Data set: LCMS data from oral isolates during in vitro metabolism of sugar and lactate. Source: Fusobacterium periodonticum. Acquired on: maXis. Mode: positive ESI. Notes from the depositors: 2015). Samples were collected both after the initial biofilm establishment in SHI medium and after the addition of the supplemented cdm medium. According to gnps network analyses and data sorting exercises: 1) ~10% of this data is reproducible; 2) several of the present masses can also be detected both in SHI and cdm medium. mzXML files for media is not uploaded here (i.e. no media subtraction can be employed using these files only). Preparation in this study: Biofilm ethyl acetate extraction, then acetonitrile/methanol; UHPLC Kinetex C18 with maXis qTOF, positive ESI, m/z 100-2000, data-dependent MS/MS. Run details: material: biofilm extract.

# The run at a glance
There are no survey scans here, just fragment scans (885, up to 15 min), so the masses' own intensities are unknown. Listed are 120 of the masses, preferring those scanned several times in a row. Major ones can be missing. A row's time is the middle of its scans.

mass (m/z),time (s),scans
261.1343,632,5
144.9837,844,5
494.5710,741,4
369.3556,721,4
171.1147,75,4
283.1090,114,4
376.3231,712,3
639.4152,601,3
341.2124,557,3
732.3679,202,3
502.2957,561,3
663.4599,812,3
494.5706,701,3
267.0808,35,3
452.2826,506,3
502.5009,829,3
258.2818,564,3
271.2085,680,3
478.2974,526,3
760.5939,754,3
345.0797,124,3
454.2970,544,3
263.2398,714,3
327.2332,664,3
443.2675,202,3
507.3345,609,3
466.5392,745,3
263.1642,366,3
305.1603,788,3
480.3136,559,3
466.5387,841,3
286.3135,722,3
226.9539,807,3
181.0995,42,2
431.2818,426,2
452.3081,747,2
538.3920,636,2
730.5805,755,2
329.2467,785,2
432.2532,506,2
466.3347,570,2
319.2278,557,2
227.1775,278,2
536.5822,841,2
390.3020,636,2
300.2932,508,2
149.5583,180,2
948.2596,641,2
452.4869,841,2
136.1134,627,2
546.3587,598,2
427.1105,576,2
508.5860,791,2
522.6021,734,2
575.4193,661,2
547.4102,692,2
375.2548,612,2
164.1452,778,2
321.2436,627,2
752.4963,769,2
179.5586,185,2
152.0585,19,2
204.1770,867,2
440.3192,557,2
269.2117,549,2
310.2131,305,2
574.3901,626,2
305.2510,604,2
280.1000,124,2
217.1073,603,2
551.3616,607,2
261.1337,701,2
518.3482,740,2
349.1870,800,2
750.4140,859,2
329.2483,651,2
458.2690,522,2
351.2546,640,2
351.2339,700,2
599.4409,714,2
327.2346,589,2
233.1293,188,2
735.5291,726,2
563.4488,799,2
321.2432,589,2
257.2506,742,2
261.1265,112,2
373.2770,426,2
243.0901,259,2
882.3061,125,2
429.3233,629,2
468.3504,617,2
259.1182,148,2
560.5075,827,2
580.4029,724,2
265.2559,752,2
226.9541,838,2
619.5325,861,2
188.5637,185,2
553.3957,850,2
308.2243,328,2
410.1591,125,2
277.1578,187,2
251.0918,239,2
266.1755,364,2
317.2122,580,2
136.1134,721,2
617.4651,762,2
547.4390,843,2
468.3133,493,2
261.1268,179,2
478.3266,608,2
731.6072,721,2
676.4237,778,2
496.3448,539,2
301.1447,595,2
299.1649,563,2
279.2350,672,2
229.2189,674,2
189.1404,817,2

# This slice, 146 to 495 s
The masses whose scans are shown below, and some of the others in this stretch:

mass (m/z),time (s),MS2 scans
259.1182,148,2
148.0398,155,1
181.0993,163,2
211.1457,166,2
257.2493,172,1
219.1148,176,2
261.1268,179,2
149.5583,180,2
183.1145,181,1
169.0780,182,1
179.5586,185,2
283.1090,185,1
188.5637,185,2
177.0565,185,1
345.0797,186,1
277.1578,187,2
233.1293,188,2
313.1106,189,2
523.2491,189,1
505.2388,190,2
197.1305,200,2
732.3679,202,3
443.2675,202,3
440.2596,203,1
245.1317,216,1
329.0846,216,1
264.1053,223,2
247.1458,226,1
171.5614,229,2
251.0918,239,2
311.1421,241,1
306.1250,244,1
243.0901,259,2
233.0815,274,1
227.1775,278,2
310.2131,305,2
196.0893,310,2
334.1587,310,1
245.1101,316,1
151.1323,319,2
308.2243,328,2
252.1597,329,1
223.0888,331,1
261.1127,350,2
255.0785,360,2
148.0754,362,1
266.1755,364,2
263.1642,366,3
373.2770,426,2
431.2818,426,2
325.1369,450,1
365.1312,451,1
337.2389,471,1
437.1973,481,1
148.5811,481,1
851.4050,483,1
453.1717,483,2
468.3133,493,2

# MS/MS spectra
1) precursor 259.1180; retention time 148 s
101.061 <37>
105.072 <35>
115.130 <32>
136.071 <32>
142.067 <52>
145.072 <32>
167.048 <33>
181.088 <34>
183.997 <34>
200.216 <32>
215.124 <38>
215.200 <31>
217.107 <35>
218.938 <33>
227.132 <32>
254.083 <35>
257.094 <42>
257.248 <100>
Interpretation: Neutral losses: C2H2O to 217.107. Fragments with one fitting formula: 101.061 C5H9O2+.

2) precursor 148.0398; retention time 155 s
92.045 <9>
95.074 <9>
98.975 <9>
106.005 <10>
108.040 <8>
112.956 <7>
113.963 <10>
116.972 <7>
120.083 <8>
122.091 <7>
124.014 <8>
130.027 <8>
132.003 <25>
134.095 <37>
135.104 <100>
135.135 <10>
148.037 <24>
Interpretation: Tentative composition C8H6NO2+. This spectrum alone may not be enough to confirm it. Much of the strong signal is not assigned to this ion.

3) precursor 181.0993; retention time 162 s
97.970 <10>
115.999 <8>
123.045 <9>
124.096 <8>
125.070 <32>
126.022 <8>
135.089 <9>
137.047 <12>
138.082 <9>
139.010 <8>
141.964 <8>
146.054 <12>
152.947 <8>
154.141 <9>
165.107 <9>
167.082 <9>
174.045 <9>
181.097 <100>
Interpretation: Tentative composition C9H13N2O2+. This scan alone may not settle the call.

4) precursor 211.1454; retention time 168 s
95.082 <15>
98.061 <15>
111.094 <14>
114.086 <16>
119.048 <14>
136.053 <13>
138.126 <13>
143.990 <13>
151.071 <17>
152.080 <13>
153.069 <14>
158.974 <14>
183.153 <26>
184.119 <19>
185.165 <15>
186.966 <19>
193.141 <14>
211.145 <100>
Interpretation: Tentative composition C11H19N2O2+.

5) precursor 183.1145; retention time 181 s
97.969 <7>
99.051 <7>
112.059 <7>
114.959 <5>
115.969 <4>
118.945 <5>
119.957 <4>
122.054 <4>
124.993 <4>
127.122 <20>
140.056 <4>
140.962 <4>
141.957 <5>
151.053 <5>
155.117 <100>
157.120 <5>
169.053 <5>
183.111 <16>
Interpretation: Neutral losses: CO to 155.117. Likely formula C9H14N2O2 ([M+H]+, ion C9H15N2O2+). This scan alone may not settle the call. (p = 0.81)

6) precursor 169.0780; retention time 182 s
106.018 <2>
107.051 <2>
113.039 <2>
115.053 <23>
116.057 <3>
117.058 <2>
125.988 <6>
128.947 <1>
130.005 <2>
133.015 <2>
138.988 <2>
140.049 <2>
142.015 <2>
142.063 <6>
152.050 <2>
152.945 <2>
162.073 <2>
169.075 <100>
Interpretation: Likely formula C11H8N2 ([M+H]+, ion C11H9N2+). (p = 0.94).
Possible structures for C11H8N2 [M+H]+ (probability):
  0.15 Norharman, c1ccc2c(c1)[nH]c1cnccc12
  0.05 Carboline, c1ccc2c(c1)[nH]c1ncccc12
  0.80 something else

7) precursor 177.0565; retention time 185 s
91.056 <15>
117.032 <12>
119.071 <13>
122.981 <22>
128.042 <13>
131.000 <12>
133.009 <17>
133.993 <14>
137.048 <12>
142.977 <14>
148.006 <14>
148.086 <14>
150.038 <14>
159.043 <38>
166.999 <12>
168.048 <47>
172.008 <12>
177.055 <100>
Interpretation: Neutral losses: C3H2O3 to 91.056.

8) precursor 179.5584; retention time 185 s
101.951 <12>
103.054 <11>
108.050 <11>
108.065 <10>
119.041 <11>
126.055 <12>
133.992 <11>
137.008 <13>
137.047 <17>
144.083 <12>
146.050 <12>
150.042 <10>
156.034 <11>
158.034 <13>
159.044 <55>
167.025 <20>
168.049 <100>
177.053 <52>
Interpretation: Unassigned.

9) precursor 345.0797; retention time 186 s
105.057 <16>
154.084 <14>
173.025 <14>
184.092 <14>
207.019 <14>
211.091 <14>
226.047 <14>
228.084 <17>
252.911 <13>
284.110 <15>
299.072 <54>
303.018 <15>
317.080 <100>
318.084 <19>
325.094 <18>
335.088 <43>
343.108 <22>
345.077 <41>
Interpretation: Neutral losses: CO to 317.080, CH2O2 to 299.072.

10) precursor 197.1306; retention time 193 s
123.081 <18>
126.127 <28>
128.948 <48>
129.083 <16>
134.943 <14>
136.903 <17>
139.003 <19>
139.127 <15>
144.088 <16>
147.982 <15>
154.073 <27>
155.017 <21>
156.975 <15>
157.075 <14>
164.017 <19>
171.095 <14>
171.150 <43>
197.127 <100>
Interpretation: Tentative composition C10H17N2O2+. Possibly formed in the source. Much of the strong signal is not assigned to this ion.

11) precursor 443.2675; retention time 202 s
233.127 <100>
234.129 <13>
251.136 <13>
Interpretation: Ion formula C22H36N4NaO4+; adduct and structure open. (p = 0.97)

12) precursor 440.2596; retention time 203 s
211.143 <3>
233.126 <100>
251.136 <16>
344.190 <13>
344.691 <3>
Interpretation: Formula candidates: C22H38N3O4S+, score 0.08.

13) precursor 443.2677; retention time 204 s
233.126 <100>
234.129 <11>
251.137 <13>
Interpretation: Ion formula C22H36N4NaO4+; adduct and structure open. (p = 0.97)

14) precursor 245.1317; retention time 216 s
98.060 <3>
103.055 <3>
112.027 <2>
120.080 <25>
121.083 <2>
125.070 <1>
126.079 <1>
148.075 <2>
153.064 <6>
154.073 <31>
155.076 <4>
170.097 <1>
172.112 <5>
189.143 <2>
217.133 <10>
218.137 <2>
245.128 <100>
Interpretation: [M+H]+ of C14H16N2O2; probably cyclo(L-Phe-D-Pro), O=C1NC(Cc2ccccc2)C(=O)N2CCCC12 or a near isomer. (p = 0.83) Class: Carboxylic acids and derivatives.

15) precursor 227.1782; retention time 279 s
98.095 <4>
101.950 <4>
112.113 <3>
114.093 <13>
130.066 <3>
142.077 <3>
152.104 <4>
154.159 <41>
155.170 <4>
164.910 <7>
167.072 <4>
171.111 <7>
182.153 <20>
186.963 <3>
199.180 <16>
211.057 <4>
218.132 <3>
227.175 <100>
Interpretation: Likely formula C12H22N2O2 ([M+H]+, ion C12H23N2O2+). (p = 0.91). Class: Carboxylic acids and derivatives. This scan alone may not settle the call.
Possible structures for C12H22N2O2 [M+H]+ (probability):
  0.44 Cyclo(L-leucyl-leucyl), CC(C)CC1NC(=O)C(CC(C)C)NC1=O
  0.05 Cyclo-(Leu-Ile), CCC(C)C1N=C(O)C(CC(C)C)N=C1O
  0.04 cyclo(L-isoleucyl-isoleucyl), CCC(C)C1NC(=O)C(C(C)CC)NC1=O
  0.47 something else

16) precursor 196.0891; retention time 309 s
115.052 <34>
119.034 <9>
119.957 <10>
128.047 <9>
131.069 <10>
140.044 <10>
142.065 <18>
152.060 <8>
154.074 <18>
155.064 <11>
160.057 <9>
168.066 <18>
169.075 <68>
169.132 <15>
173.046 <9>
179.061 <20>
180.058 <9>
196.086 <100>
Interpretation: Neutral losses: NH3 to 179.061. Tentative composition C12H10N3+. This spectrum alone may not be enough to confirm it.

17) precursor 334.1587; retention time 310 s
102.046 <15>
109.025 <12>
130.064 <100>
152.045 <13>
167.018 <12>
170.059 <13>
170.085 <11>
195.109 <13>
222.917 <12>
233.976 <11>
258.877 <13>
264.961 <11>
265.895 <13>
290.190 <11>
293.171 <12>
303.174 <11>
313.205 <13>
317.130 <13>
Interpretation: Neutral losses: NH3 to 317.130. Formula candidates: C17H24N3O2S+, score 0.42.

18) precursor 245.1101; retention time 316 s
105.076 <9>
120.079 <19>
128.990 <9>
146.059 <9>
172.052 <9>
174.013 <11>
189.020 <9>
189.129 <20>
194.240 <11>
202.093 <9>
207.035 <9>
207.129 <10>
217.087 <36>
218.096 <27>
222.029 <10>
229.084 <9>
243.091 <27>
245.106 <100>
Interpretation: Neutral losses: HCN to 218.096.

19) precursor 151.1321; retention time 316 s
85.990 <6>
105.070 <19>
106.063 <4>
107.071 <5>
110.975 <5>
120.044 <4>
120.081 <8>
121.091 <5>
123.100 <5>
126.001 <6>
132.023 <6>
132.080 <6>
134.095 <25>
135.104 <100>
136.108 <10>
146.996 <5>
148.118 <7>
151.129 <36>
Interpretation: Tentative composition C10H16N+. What was isolated is the M+1 isotope of that ion. (p = 0.66)

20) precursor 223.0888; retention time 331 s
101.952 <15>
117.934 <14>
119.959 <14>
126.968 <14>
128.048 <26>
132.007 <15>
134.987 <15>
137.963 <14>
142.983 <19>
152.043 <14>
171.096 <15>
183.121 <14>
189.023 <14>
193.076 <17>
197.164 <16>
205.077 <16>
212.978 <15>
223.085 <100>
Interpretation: Neutral losses: H2O to 205.077, CH2O to 193.076.

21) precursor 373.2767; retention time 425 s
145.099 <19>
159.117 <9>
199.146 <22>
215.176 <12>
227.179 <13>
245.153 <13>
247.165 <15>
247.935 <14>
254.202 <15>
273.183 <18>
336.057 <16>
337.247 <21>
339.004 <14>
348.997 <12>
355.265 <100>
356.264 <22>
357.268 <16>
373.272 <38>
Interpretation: Ion formula C24H37O3+; adduct and structure open. (p = 0.96) Class: Steroids and steroid derivatives.

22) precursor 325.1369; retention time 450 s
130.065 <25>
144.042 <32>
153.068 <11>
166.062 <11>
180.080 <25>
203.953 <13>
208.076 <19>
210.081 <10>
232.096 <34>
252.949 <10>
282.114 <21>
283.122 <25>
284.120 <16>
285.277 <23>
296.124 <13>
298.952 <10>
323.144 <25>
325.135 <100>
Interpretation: Neutral losses: C2H2O to 283.122.

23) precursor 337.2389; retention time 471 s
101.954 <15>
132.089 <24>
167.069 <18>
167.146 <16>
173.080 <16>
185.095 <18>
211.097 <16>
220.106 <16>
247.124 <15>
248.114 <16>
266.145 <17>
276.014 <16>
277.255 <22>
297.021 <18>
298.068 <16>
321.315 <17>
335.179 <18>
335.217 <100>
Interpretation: Formula candidates: C20H33O4+, score 0.10.

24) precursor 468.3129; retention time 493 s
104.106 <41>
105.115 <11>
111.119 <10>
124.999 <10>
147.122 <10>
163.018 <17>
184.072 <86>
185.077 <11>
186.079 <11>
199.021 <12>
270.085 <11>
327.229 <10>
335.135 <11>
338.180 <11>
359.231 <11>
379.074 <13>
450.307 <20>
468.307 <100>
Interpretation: [M+H]+ of LPC 14:0, C22H46NO7P (rule-based lipid annotation). Branching and the place of the chain on the backbone are not determined.

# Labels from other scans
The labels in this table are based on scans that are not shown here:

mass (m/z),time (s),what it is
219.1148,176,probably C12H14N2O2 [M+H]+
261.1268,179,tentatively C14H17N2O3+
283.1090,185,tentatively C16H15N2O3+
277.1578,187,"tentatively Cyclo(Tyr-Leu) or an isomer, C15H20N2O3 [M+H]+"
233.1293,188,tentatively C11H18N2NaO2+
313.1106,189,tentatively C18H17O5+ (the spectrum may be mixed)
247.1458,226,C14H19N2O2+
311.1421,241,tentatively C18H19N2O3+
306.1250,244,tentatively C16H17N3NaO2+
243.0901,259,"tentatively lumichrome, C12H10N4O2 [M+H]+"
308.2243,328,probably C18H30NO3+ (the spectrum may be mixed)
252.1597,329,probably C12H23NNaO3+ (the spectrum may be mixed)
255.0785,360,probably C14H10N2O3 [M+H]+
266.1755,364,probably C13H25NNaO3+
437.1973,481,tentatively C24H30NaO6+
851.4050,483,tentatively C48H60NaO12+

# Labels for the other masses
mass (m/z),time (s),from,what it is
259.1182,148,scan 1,unknown
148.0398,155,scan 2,tentatively C8H6NO2+ (the spectrum may be mixed)
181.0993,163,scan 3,tentatively C9H13N2O2+
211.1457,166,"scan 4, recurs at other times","tentatively C11H19N2O2+ (perhaps background, or a peak's tail)"
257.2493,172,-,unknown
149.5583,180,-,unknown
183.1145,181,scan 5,probably C9H14N2O2 [M+H]+
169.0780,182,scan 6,probably C11H8N2 [M+H]+
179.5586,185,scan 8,unknown
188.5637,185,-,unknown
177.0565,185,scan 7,unknown
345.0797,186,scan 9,unknown
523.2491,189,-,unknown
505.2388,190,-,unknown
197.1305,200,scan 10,tentatively C10H17N2O2+ (the spectrum may be mixed)
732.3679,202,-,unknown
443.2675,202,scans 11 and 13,C22H36N4NaO4+
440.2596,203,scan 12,unknown
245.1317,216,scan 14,"likely cyclo(L-Phe-D-Pro) or an isomer, C14H16N2O2 [M+H]+"
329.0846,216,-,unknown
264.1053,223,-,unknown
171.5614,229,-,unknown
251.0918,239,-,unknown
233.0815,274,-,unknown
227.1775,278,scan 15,probably C12H22N2O2 [M+H]+
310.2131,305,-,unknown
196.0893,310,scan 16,tentatively C12H10N3+
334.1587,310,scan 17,unknown
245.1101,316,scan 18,unknown
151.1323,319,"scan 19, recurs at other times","perhaps an isotope peak of C10H16N+ (perhaps background, or a peak's tail)"
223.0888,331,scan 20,unknown
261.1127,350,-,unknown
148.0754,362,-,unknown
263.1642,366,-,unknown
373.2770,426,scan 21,C24H37O3+
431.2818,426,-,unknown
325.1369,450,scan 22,unknown
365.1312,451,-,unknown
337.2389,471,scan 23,unknown
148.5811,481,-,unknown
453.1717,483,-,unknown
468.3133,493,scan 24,"LPC 14:0, C22H46NO7P [M+H]+"